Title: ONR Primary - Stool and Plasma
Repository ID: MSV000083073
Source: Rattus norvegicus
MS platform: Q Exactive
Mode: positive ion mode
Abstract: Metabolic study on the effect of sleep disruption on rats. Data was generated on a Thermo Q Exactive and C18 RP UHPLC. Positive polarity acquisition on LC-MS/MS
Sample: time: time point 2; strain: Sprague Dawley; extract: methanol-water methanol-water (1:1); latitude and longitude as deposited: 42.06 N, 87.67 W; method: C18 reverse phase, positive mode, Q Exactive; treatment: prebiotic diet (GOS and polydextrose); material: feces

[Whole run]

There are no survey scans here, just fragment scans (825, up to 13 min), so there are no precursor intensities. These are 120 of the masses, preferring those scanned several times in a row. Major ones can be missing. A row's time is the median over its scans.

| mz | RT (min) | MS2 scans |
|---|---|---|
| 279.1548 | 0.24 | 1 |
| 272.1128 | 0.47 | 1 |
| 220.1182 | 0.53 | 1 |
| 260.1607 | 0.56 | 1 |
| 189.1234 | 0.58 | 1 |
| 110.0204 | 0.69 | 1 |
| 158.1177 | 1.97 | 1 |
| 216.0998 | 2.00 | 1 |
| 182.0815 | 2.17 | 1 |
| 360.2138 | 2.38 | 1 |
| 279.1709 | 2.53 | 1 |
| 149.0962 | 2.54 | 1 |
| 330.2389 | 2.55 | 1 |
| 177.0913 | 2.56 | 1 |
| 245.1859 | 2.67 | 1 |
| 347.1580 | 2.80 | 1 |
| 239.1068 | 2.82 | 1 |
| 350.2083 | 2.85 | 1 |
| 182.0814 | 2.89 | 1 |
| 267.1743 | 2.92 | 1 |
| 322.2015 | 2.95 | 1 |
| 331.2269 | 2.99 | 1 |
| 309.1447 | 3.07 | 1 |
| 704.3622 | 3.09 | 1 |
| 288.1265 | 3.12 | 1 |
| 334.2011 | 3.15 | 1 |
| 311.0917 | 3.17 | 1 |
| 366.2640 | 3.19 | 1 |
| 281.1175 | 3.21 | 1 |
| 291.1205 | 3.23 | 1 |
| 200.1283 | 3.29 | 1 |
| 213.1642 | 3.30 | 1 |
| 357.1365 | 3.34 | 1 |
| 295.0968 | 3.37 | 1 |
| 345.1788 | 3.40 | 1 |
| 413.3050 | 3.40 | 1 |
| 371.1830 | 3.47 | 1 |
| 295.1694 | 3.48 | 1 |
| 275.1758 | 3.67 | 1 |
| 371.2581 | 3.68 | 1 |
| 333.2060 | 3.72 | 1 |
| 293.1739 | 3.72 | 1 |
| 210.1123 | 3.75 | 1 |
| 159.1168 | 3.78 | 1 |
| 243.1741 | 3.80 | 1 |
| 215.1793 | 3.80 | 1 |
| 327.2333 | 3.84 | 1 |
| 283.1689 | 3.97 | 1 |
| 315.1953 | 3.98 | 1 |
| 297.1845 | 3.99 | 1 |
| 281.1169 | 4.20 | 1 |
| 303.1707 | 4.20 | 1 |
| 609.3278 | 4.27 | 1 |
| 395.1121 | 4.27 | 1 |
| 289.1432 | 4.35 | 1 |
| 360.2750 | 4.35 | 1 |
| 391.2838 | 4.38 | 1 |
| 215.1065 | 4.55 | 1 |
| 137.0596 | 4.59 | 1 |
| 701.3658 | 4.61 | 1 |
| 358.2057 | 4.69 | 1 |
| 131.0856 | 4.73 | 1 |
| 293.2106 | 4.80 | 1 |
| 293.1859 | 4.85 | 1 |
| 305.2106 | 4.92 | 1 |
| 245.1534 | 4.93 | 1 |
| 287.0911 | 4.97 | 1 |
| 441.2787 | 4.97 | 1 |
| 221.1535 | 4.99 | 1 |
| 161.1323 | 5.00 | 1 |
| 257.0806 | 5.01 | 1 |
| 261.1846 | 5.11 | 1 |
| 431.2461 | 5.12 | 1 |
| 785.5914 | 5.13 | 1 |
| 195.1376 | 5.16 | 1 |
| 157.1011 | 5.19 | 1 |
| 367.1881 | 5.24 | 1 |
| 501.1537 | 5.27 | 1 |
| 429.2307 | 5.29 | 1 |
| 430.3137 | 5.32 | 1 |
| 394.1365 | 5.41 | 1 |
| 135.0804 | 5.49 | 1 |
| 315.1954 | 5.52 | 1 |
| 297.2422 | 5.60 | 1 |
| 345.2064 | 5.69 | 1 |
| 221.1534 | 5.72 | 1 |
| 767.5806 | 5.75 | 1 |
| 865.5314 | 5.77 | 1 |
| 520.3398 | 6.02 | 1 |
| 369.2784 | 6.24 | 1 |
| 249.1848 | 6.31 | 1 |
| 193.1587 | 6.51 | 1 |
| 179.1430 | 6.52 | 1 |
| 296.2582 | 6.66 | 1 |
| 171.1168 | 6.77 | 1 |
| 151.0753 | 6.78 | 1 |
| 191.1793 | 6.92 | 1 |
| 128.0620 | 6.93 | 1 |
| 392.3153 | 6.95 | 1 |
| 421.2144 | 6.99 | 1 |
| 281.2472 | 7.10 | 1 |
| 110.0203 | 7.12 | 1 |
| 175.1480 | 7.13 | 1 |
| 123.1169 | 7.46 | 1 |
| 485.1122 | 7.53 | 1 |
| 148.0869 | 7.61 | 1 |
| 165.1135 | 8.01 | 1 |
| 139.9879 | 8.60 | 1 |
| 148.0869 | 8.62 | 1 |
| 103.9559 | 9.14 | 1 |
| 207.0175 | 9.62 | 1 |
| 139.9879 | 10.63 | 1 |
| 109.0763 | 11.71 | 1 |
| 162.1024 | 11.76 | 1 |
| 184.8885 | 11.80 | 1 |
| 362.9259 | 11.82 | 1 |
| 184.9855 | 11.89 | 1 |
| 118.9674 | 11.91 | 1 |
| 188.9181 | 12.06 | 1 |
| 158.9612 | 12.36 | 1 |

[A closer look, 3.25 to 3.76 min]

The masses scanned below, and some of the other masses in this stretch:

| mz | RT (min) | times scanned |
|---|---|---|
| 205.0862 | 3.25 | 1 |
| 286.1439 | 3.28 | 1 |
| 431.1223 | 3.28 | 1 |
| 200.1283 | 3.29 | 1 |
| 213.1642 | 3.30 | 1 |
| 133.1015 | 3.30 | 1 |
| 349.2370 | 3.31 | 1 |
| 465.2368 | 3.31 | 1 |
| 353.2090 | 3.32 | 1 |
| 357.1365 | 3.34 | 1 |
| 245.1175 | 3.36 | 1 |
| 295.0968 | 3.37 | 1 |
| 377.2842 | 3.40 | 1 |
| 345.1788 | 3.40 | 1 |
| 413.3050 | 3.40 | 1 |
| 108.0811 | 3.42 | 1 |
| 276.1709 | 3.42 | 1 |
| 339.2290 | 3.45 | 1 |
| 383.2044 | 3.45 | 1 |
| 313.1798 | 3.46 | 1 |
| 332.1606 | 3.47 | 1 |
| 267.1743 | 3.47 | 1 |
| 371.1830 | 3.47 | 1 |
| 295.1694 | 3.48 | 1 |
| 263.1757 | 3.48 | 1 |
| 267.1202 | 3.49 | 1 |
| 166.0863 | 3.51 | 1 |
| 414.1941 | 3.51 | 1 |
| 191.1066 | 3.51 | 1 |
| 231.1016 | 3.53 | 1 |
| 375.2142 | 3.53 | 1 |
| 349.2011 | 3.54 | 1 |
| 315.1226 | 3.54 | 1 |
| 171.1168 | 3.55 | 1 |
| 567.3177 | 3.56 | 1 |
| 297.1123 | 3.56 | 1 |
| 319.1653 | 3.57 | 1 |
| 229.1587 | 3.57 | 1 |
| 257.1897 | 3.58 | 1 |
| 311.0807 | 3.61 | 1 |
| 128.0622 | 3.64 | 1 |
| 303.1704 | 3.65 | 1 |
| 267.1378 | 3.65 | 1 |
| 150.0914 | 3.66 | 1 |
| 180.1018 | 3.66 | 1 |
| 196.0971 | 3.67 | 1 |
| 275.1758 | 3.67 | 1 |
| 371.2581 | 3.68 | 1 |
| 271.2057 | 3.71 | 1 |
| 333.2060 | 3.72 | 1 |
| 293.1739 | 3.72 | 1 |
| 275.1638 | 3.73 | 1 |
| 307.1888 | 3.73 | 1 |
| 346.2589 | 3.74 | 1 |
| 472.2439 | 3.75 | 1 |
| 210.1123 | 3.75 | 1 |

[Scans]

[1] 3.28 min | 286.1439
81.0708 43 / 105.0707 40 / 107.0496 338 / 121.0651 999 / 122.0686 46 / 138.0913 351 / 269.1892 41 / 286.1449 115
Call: [M+H]+ of C17H19NO3, probably 3-(4-hydroxyphenyl)-N-[2-(4-hydroxyphenyl)ethyl]propanamide, O=C(CCc1ccc(O)cc1)NCCc1ccc(O)cc1. (p = 0.71). Class: Phenols.
Candidates for C17H19NO3 [M+H]+, with the chance of each:
  3-(4-hydroxyphenyl)-N-[2-(4-hydroxyphenyl)ethyl]propanamide, O=C(CCc1ccc(O)cc1)NCCc1ccc(O)cc1, p=0.71
  something else, p=0.29
Peaks:
  m/z 81.0708 C6H9+
  m/z 105.0707 C8H9+
  m/z 107.0496 C7H7O+ hydroxybenzyl
  m/z 121.0651 C8H9O+
  m/z 138.0913 C8H12NO+
  m/z 286.1449 precursor

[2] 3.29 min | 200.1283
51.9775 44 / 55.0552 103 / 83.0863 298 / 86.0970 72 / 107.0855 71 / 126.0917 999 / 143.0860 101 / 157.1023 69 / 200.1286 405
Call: Likely formula C10H17NO3 ([M+H]+, ion C10H18NO3+). (p = 0.94).
Peaks:
  m/z 55.0552 C4H7+
  m/z 83.0863 C6H11+
  m/z 86.0970 C5H12N+
  m/z 107.0855 C8H11+ loss of C2H7NO3
  m/z 126.0917 C7H12NO+ loss of C3H6O2
  m/z 200.1286 precursor

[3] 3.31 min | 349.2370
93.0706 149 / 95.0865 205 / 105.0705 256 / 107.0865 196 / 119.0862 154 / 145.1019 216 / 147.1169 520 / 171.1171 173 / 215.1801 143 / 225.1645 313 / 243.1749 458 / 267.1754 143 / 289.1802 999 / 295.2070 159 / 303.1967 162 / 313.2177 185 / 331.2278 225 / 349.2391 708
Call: Ion formula C21H33O4+; adduct and structure open. (p = 1.00).
Peaks:
  m/z 93.0706 C7H9+
  m/z 95.0865 C7H11+
  m/z 105.0705 C8H9+
  m/z 107.0865 C8H11+
  m/z 119.0862 C9H11+
  m/z 145.1019 C11H13+
  m/z 147.1169 C11H15+
  m/z 171.1171 C13H15+
  m/z 215.1801 C16H23+
  m/z 243.1749 C17H23O+
  m/z 267.1754 C19H23O+
  m/z 289.1802 C18H25O3+ loss of C3H8O
  m/z 295.2070 C21H27O+ loss of 3 H2O
  m/z 303.1967 C19H27O3+ loss of C2H6O
  m/z 313.2177 C21H29O2+ loss of 2 H2O
  m/z 331.2278 C21H31O3+ loss of H2O
  m/z 349.2391 precursor

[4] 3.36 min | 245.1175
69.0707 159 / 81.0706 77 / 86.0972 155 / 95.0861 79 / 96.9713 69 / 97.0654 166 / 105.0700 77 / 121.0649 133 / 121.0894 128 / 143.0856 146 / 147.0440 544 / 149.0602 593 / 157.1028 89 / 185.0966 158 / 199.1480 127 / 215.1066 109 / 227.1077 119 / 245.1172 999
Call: Formula only (level 4): ion C15H17O3+; adduct uncertain.
Peaks:
  m/z 69.0707 C5H9+
  m/z 81.0706 C6H9+
  m/z 95.0861 C7H11+
  m/z 97.0654 C6H9O+
  m/z 105.0700 C8H9+
  m/z 121.0649 C8H9O+
  m/z 143.0856 C11H11+
  m/z 147.0440 C9H7O2+ loss of C6H10O
  m/z 149.0602 C9H9O2+ loss of C6H8O
  m/z 185.0966 C13H13O+ loss of C2H4O2
  m/z 215.1066 C14H15O2+ loss of CH2O
  m/z 227.1077 C15H15O2+ loss of H2O
  m/z 245.1172 precursor

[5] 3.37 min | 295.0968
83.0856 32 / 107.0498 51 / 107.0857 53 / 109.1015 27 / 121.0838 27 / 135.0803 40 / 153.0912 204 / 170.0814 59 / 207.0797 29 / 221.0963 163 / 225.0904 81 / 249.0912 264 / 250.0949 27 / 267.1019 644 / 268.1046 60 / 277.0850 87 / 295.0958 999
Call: Ion formula C18H15O4+; adduct and structure open. (p = 1.00).
Peaks:
  m/z 107.0498 C7H7O+
  m/z 221.0963 C16H13O+ loss of C2H2O3
  m/z 249.0912 C17H13O2+ loss of CH2O2
  m/z 267.1019 C17H15O3+ loss of CO
  m/z 295.0958 precursor

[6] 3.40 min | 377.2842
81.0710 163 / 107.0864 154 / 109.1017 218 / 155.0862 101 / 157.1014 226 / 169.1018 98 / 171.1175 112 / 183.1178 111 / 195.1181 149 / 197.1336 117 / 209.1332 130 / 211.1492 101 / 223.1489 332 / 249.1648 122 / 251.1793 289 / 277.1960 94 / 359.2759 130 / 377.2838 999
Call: Ion formula C27H37O+; adduct and structure open. (p = 0.92). Class: Steroids and steroid derivatives.
Peaks:
  m/z 81.0710 C6H9+
  m/z 107.0864 C8H11+
  m/z 109.1017 C8H13+
  m/z 155.0862 C12H11+
  m/z 157.1014 C12H13+
  m/z 169.1018 C13H13+
  m/z 171.1175 C13H15+
  m/z 183.1178 C14H15+
  m/z 195.1181 C15H15+
  m/z 197.1336 C15H17+
  m/z 209.1332 C16H17+
  m/z 211.1492 C16H19+
  m/z 223.1489 C17H19+
  m/z 249.1648 C19H21+
  m/z 251.1793 C19H23+
  m/z 277.1960 C21H25+
  m/z 377.2838 precursor

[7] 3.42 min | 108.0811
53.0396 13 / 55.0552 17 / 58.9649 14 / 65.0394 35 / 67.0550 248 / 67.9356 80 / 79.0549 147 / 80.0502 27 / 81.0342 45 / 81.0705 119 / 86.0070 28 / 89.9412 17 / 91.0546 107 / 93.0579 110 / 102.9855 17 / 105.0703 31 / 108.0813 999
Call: Ion formula C7H10N+; adduct and structure open. (p = 1.00).
Peaks:
  m/z 53.0396 C4H5+ loss of C3H5N
  m/z 55.0552 C4H7+ loss of C3H3N
  m/z 65.0394 C5H5+ loss of C2H5N
  m/z 67.0550 C5H7+ loss of C2H3N
  m/z 79.0549 C6H7+ loss of CH3N
  m/z 80.0502 C5H6N+ loss of C2H4
  m/z 81.0705 C6H9+ loss of HCN
  m/z 91.0546 C7H7+ loss of NH3
  m/z 93.0579 C6H7N+•
  m/z 108.0813 precursor

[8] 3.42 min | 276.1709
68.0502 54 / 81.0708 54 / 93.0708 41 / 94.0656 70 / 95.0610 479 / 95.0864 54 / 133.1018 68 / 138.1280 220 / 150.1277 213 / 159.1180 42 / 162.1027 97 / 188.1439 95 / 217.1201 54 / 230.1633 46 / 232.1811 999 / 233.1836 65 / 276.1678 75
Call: Ion formula C15H22N3O2+; adduct and structure open. (p = 0.95).
Candidates for C15H21N3O2 [M+H]+, with the chance of each:
  CCCCCc1cccn1C(Cc1cnc[nH]1)C(=O)O (in silico), p=0.12
  something else, p=0.88
Peaks:
  m/z 68.0502 C4H6N+
  m/z 81.0708 C6H9+
  m/z 93.0708 C7H9+
  m/z 94.0656 C6H8N+
  m/z 95.0610 C5H7N2+
  m/z 95.0864 C7H11+
  m/z 133.1018 C10H13+
  m/z 138.1280 C9H16N+
  m/z 150.1277 C10H16N+
  m/z 159.1180 C12H15+
  m/z 162.1027 C9H12N3+
  m/z 188.1439 C13H18N+ loss of C2H4N2O2
  m/z 232.1811 C14H22N3+ loss of CO2

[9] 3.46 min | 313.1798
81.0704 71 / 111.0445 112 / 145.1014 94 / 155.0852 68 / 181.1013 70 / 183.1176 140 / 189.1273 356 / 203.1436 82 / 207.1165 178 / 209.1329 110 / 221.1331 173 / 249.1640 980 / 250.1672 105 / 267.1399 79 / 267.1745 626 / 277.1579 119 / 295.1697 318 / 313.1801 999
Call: Ion formula C20H25O3+; adduct and structure open. (p = 1.00).
Peaks:
  m/z 81.0704 C6H9+
  m/z 111.0445 C6H7O2+
  m/z 145.1014 C11H13+
  m/z 155.0852 C12H11+
  m/z 181.1013 C14H13+
  m/z 183.1176 C14H15+
  m/z 189.1273 C13H17O+
  m/z 203.1436 C14H19O+
  m/z 207.1165 C16H15+
  m/z 209.1329 C16H17+
  m/z 221.1331 C17H17+ loss of C3H8O3
  m/z 249.1640 C19H21+ loss of CH2O2 + H2O
  m/z 267.1745 C19H23O+ loss of CH2O2
  m/z 295.1697 C20H23O2+ loss of H2O
  m/z 313.1801 precursor

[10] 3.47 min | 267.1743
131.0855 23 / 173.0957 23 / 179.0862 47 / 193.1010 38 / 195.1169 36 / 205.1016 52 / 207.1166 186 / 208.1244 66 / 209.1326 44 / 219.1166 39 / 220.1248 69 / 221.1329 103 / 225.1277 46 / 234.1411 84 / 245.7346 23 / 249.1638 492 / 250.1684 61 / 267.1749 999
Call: Ion formula C19H23O+; adduct and structure open. (p = 0.99).
Peaks:
  m/z 131.0855 C10H11+
  m/z 173.0957 C12H13O+ loss of C7H10
  m/z 179.0862 C14H11+ loss of C5H12O
  m/z 193.1010 C15H13+ loss of C4H10O
  m/z 195.1169 C15H15+ loss of C4H8O
  m/z 205.1016 C16H13+
  m/z 207.1166 C16H15+ loss of C3H8O
  m/z 208.1244 C16H16+•
  m/z 209.1326 C16H17+ loss of C3H6O
  m/z 219.1166 C17H15+
  m/z 220.1248 C17H16+•
  m/z 221.1329 C17H17+ loss of C2H6O
  m/z 225.1277 C16H17O+ loss of C3H6
  m/z 234.1411 C18H18+•
  m/z 249.1638 C19H21+ loss of H2O
  m/z 267.1749 precursor

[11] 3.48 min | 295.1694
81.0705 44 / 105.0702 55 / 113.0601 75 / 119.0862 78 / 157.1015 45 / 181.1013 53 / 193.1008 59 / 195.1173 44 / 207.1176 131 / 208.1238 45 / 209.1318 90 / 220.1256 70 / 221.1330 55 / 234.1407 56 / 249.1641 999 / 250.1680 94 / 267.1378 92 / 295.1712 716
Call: Ion formula C20H23O2+; adduct and structure open. (p = 1.00).
Peaks:
  m/z 81.0705 C6H9+
  m/z 105.0702 C8H9+
  m/z 113.0601 C6H9O2+
  m/z 119.0862 C9H11+
  m/z 157.1015 C12H13+
  m/z 181.1013 C14H13+
  m/z 193.1008 C15H13+
  m/z 195.1173 C15H15+
  m/z 207.1176 C16H15+ loss of C4H8O2
  m/z 221.1330 C17H17+ loss of C3H6O2
  m/z 249.1641 C19H21+ loss of CH2O2
  m/z 267.1378 C18H19O2+ loss of C2H4
  m/z 295.1712 precursor

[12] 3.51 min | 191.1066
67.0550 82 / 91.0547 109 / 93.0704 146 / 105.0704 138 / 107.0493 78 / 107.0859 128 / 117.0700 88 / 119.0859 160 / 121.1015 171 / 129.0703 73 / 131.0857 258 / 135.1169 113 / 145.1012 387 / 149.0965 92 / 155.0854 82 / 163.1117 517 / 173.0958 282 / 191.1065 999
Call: Ion formula C12H15O2+; adduct and structure open. (p = 1.00).
Peaks:
  m/z 67.0550 C5H7+
  m/z 91.0547 C7H7+
  m/z 93.0704 C7H9+ loss of C5H6O2
  m/z 105.0704 C8H9+ loss of C4H6O2
  m/z 107.0493 C7H7O+ loss of C5H8O
  m/z 107.0859 C8H11+ loss of C4H4O2
  m/z 117.0700 C9H9+ loss of C3H6O2
  m/z 119.0859 C9H11+ loss of C3H4O2
  m/z 121.1015 C9H13+ loss of C3H2O2
  m/z 129.0703 C10H9+ loss of C2H6O2
  m/z 131.0857 C10H11+ loss of C2H4O2
  m/z 135.1169 C10H15+ loss of C2O2
  m/z 145.1012 C11H13+ loss of CH2O2
  m/z 149.0965 C10H13O+ loss of C2H2O
  m/z 155.0854 C12H11+ loss of 2 H2O
  m/z 163.1117 C11H15O+ loss of CO
  m/z 173.0958 C12H13O+ loss of H2O
  m/z 191.1065 precursor

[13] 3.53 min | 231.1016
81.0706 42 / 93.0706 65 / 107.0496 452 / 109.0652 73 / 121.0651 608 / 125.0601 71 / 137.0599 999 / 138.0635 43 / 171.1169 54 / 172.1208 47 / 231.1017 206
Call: C14H14O3, seen as [M+H]+. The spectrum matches Dihydroresveratrol, Oc1ccc(CCc2cc(O)cc(O)c2)cc1 (MSI level 2). Class: Stilbenes.
Peaks:
  m/z 81.0706 C6H9+
  m/z 93.0706 C7H9+
  m/z 107.0496 C7H7O+ hydroxybenzyl
  m/z 109.0652 C7H9O+
  m/z 121.0651 C8H9O+
  m/z 125.0601 C7H9O2+
  m/z 137.0599 C8H9O2+ loss of C6H6O
  m/z 231.1017 precursor

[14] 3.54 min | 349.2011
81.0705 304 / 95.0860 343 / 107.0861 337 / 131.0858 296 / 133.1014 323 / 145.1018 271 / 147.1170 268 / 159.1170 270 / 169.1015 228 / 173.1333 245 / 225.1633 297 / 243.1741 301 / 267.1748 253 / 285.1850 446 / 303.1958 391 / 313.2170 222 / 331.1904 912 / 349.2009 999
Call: Likely formula C20H28O5 ([M+H]+, ion C20H29O5+). (p = 0.82).
Peaks:
  m/z 81.0705 C6H9+
  m/z 95.0860 C7H11+
  m/z 107.0861 C8H11+
  m/z 131.0858 C10H11+
  m/z 133.1014 C10H13+
  m/z 145.1018 C11H13+
  m/z 147.1170 C11H15+
  m/z 159.1170 C12H15+
  m/z 169.1015 C13H13+
  m/z 173.1333 C13H17+
  m/z 225.1633 C17H21+
  m/z 243.1741 C17H23O+
  m/z 267.1748 C19H23O+
  m/z 285.1850 C19H25O2+ loss of CH2O2 + H2O
  m/z 303.1958 C19H27O3+ loss of CH2O2
  m/z 331.1904 C20H27O4+ loss of H2O
  m/z 349.2009 precursor

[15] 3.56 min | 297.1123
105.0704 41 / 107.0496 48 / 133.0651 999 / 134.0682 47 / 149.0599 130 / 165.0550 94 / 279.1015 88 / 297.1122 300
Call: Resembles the [M+H-H2O]+ spectrum of Enterolactone (O=C1OCC(Cc2cccc(O)c2)C1Cc1cccc(O)c1, m/z 281.1172); the precursor differs by +O. Ion formula C18H17O4+. Most simply an extra oxygen (hydroxylated or oxidized form), position undetermined. The formula is firmer than the structure.
Peaks:
  m/z 105.0704 C8H9+
  m/z 107.0496 C7H7O+
  m/z 133.0651 C9H9O+
  m/z 149.0599 C9H9O2+
  m/z 165.0550 C9H9O3+
  m/z 279.1015 C18H15O3+ loss of H2O
  m/z 297.1122 precursor

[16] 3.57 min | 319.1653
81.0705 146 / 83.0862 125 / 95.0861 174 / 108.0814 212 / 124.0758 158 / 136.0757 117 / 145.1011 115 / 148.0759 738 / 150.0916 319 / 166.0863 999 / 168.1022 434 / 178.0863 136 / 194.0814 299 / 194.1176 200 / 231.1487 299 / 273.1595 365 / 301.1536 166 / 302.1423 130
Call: Likely formula C17H22N2O4 ([M+H]+, ion C17H23N2O4+). (p = 0.88).
Peaks:
  m/z 81.0705 C6H9+
  m/z 83.0862 C6H11+
  m/z 95.0861 C7H11+
  m/z 108.0814 C7H10N+
  m/z 124.0758 C7H10NO+
  m/z 136.0757 C8H10NO+
  m/z 145.1011 C11H13+
  m/z 148.0759 C9H10NO+
  m/z 150.0916 C9H12NO+
  m/z 166.0863 C9H12NO2+
  m/z 168.1022 C9H14NO2+
  m/z 178.0863 C10H12NO2+
  m/z 194.0814 C10H12NO3+
  m/z 194.1176 C11H16NO2+
  m/z 231.1487 C14H19N2O+ loss of C3H4O3
  m/z 273.1595 C16H21N2O2+ loss of CH2O2

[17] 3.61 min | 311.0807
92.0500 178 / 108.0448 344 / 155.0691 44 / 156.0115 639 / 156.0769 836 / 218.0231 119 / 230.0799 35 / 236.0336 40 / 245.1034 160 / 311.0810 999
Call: Putatively Sulfadimethoxine (C12H14N4O4S, [M+H]+): COc1cc(NS(=O)(=O)c2ccc(N)cc2)nc(OC)n1 Ambiguous: Sulfadoxine (COc1ncnc(NS(=O)(=O)c2ccc(N)cc2)c1OC) fits too. Class: Benzenoids / Benzene and substituted derivatives.
Peaks:
  m/z 92.0500 C6H6N+
  m/z 108.0448 C6H6NO+
  m/z 156.0115 C6H6NO2S+
  m/z 156.0769 C6H10N3O2+
  m/z 218.0231 C6H8N3O4S+ loss of C6H7N
  m/z 245.1034 C12H13N4O2+ loss of H2O2S
  m/z 311.0810 precursor

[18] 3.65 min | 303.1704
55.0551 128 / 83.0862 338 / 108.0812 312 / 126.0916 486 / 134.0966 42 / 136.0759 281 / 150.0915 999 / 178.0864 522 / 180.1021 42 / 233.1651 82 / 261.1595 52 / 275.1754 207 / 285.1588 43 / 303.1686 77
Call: Ion formula C17H23N2O3+; adduct and structure open. (p = 0.99).
Peaks:
  m/z 55.0551 C4H7+
  m/z 83.0862 C6H11+
  m/z 108.0812 C7H10N+
  m/z 126.0916 C7H12NO+
  m/z 134.0966 C9H12N+
  m/z 136.0759 C8H10NO+
  m/z 150.0915 C9H12NO+
  m/z 178.0864 C10H12NO2+
  m/z 180.1021 C10H14NO2+
  m/z 233.1651 C14H21N2O+ loss of C3H2O2
  m/z 261.1595 C15H21N2O2+ loss of C2H2O
  m/z 275.1754 C16H23N2O2+ loss of CO
  m/z 303.1686 precursor

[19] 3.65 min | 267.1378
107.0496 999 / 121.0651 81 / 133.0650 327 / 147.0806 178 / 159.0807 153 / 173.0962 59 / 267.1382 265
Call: Ion formula C18H19O2+; adduct and structure open. (p = 1.00).
Peaks:
  m/z 107.0496 C7H7O+
  m/z 121.0651 C8H9O+
  m/z 133.0650 C9H9O+
  m/z 147.0806 C10H11O+
  m/z 159.0807 C11H11O+
  m/z 173.0962 C12H13O+ loss of C6H6O
  m/z 267.1382 precursor

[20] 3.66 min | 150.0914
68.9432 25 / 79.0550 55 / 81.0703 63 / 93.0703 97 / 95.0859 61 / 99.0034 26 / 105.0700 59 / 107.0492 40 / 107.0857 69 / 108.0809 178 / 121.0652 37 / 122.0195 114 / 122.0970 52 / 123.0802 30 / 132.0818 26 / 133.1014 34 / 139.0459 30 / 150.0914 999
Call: Ion formula C9H12NO+; adduct and structure open. Possibly formed in the source. (p = 1.00).
Peaks:
  m/z 79.0550 C6H7+ loss of C3H5NO
  m/z 81.0703 C6H9+ loss of C3H3NO
  m/z 93.0703 C7H9+ loss of C2H3NO
  m/z 95.0859 C7H11+ loss of C2HNO
  m/z 105.0700 C8H9+ loss of CH3NO
  m/z 107.0492 C7H7O+ loss of C2H5N
  m/z 107.0857 C8H11+ loss of HNCO
  m/z 108.0809 C7H10N+ loss of C2H2O
  m/z 121.0652 C8H9O+ loss of CH3N
  m/z 122.0970 C8H12N+ loss of CO
  m/z 123.0802 C8H11O+ loss of HCN
  m/z 132.0818 C9H10N+ loss of H2O
  m/z 150.0914 precursor

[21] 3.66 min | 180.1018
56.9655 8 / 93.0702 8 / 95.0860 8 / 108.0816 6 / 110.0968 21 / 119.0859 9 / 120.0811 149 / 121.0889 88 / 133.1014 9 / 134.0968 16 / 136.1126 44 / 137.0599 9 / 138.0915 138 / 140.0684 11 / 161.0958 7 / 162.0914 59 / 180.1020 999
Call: Ion formula C10H14NO2+; adduct and structure open. (p = 0.99).
Peaks:
  m/z 93.0702 C7H9+ loss of C3H5NO2
  m/z 95.0860 C7H11+ loss of C3H3NO2
  m/z 108.0816 C7H10N+ loss of C3H4O2
  m/z 110.0968 C7H12N+ loss of C3H2O2
  m/z 119.0859 C9H11+ loss of CH3NO2
  m/z 120.0811 C8H10N+ loss of C2H4O2
  m/z 121.0889 C8H11N+•
  m/z 134.0968 C9H12N+ loss of CH2O2
  m/z 136.1126 C9H14N+ loss of CO2
  m/z 137.0599 C8H9O2+ loss of C2H5N
  m/z 138.0915 C8H12NO+ loss of C2H2O
  m/z 162.0914 C10H12NO+ loss of H2O
  m/z 180.1020 precursor

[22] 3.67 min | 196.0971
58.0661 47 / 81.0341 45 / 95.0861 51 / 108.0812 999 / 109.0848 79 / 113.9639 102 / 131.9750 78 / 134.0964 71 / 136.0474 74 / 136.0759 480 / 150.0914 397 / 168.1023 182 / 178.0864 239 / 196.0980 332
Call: Ion formula C10H14NO3+; adduct and structure open. (p = 1.00).
Peaks:
  m/z 58.0661 C3H8N+
  m/z 81.0341 C5H5O+
  m/z 95.0861 C7H11+
  m/z 108.0812 C7H10N+ loss of C3H4O3
  m/z 134.0964 C9H12N+ loss of CH2O3
  m/z 136.0759 C8H10NO+ loss of C2H4O2
  m/z 150.0914 C9H12NO+ loss of CH2O2
  m/z 168.1023 C9H14NO2+ loss of CO
  m/z 178.0864 C10H12NO2+ loss of H2O
  m/z 196.0980 precursor

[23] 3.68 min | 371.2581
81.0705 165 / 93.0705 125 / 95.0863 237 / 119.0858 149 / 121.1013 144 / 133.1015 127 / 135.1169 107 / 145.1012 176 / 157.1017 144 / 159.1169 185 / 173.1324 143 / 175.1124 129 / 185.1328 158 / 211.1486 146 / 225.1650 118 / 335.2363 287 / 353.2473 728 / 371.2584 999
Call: Ion formula C24H35O3+; adduct and structure open. (p = 1.00). Class: Steroids and steroid derivatives.
Peaks:
  m/z 81.0705 C6H9+
  m/z 93.0705 C7H9+
  m/z 95.0863 C7H11+
  m/z 119.0858 C9H11+
  m/z 121.1013 C9H13+
  m/z 133.1015 C10H13+
  m/z 135.1169 C10H15+
  m/z 145.1012 C11H13+
  m/z 157.1017 C12H13+
  m/z 159.1169 C12H15+
  m/z 173.1324 C13H17+
  m/z 175.1124 C12H15O+
  m/z 185.1328 C14H17+
  m/z 211.1486 C16H19+
  m/z 225.1650 C17H21+
  m/z 335.2363 C24H31O+ loss of 2 H2O
  m/z 353.2473 C24H33O2+ loss of H2O
  m/z 371.2584 precursor

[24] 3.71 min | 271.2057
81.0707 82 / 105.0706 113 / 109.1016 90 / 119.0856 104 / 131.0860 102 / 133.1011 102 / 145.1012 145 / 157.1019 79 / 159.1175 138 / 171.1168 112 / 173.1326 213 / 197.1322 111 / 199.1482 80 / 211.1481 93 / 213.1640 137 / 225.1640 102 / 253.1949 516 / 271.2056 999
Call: Ion formula C19H27O+; adduct and structure open. (p = 1.00). Class: Steroids and steroid derivatives.
Peaks:
  m/z 81.0707 C6H9+
  m/z 105.0706 C8H9+
  m/z 109.1016 C8H13+
  m/z 119.0856 C9H11+
  m/z 131.0860 C10H11+
  m/z 133.1011 C10H13+
  m/z 145.1012 C11H13+
  m/z 157.1019 C12H13+
  m/z 159.1175 C12H15+
  m/z 171.1168 C13H15+
  m/z 173.1326 C13H17+ loss of C6H10O
  m/z 197.1322 C15H17+ loss of C4H10O
  m/z 199.1482 C15H19+ loss of C4H8O
  m/z 211.1481 C16H19+ loss of C3H8O
  m/z 213.1640 C16H21+ loss of C3H6O
  m/z 225.1640 C17H21+ loss of C2H6O
  m/z 253.1949 C19H25+ loss of H2O
  m/z 271.2056 precursor

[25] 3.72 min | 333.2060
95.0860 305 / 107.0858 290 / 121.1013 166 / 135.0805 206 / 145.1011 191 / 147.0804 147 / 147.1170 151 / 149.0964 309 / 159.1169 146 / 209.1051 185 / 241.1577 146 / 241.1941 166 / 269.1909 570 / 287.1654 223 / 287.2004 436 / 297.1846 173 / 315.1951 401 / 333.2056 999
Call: Ion formula C20H29O4+; adduct and structure open. (p = 1.00).
Peaks:
  m/z 95.0860 C7H11+
  m/z 107.0858 C8H11+
  m/z 121.1013 C9H13+
  m/z 135.0805 C9H11O+
  m/z 145.1011 C11H13+
  m/z 147.0804 C10H11O+
  m/z 147.1170 C11H15+
  m/z 149.0964 C10H13O+
  m/z 159.1169 C12H15+
  m/z 269.1909 C19H25O+ loss of CH2O2 + H2O
  m/z 287.1654 C18H23O3+ loss of C2H6O
  m/z 287.2004 C19H27O2+ loss of CH2O2
  m/z 297.1846 C20H25O2+ loss of 2 H2O
  m/z 315.1951 C20H27O3+ loss of H2O
  m/z 333.2056 precursor

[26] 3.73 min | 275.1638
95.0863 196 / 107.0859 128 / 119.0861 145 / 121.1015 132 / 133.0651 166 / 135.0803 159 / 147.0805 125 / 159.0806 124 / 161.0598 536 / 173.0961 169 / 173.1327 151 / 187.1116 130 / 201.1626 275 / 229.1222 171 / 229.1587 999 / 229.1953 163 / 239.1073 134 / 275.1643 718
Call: Ion formula C17H23O3+; adduct and structure open. (p = 1.00).
Peaks:
  m/z 95.0863 C7H11+
  m/z 107.0859 C8H11+
  m/z 119.0861 C9H11+
  m/z 121.1015 C9H13+
  m/z 133.0651 C9H9O+
  m/z 135.0803 C9H11O+
  m/z 147.0805 C10H11O+
  m/z 159.0806 C11H11O+
  m/z 161.0598 C10H9O2+
  m/z 173.0961 C12H13O+
  m/z 173.1327 C13H17+
  m/z 187.1116 C13H15O+ loss of C4H8O2
  m/z 229.1222 C15H17O2+ loss of C2H6O
  m/z 229.1587 C16H21O+ loss of CH2O2
  m/z 275.1643 precursor

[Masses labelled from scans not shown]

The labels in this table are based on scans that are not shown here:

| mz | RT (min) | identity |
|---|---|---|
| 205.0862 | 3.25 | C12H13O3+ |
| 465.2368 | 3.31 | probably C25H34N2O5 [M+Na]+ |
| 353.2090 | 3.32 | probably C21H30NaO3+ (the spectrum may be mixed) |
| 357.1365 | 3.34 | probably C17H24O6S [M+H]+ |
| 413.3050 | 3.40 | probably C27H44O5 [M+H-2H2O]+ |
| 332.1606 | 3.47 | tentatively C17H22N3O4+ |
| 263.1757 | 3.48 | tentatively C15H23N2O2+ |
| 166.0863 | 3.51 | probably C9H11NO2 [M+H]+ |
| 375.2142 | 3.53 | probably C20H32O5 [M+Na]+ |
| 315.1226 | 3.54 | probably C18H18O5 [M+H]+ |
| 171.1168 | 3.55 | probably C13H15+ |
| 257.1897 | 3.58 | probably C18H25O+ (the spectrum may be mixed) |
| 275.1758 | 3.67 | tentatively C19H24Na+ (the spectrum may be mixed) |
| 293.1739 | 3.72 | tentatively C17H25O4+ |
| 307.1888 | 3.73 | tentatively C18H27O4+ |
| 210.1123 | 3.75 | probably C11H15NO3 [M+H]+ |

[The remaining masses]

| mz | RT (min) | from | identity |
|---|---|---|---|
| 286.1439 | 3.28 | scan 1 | likely 3-(4-hydroxyphenyl)-N-[2-(4-hydroxyphenyl)ethyl]propanamide, C17H19NO3 [M+H]+ |
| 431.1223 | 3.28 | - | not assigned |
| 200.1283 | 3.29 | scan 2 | probably C10H17NO3 [M+H]+ |
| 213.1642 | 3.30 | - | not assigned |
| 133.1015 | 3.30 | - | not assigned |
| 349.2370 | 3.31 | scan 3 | C21H33O4+ |
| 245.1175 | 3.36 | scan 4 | C15H17O3+ |
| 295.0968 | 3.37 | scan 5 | C18H15O4+ |
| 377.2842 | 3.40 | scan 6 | C27H37O+ |
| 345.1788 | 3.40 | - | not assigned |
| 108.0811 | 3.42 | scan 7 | C7H10N+ |
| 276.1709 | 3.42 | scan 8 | C15H22N3O2+ |
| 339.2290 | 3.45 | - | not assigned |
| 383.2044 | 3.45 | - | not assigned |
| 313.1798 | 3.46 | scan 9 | C20H25O3+ |
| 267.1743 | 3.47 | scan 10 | C19H23O+ |
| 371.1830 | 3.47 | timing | probably [M+Na]+ of the molecule that gives 349.2011 (C20H28O5) |
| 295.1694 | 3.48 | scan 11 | C20H23O2+ |
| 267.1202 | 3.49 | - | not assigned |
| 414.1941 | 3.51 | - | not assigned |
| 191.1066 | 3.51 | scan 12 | C12H15O2+ |
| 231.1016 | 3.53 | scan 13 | putatively Dihydroresveratrol, C14H14O3 [M+H]+ |
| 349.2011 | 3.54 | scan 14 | probably C20H28O5 [M+H]+ |
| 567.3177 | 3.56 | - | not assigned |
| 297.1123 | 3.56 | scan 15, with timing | probably [M+H-H2O]+ of the molecule that gives 315.1226 (C18H18O5) |
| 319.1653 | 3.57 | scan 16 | probably C17H22N2O4 [M+H]+ |
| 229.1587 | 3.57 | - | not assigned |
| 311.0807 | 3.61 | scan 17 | putatively Sulfadimethoxine or an isomer, C12H14N4O4S [M+H]+, often an added standard |
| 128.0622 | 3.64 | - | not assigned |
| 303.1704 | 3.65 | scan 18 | C17H23N2O3+ |
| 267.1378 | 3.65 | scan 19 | C18H19O2+ |
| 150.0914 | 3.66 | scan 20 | C9H12NO+ |
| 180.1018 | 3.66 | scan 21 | C10H14NO2+ |
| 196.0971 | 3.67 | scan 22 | C10H14NO3+ |
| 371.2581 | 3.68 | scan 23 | C24H35O3+ |
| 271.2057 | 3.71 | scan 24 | C19H27O+ |
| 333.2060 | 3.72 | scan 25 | C20H29O4+ |
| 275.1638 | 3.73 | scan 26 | C17H23O3+ |
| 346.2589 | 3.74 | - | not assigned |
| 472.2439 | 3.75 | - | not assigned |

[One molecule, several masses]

- At 3.54 min, 2 masses probably come from one molecule, C20H28O5: 349.2011 [M+H]+ and 371.1830 [M+Na]+.
- At 3.54 min, 2 masses probably come from one molecule, C18H18O5: 315.1226 [M+H]+ and 297.1123 [M+H-H2O]+.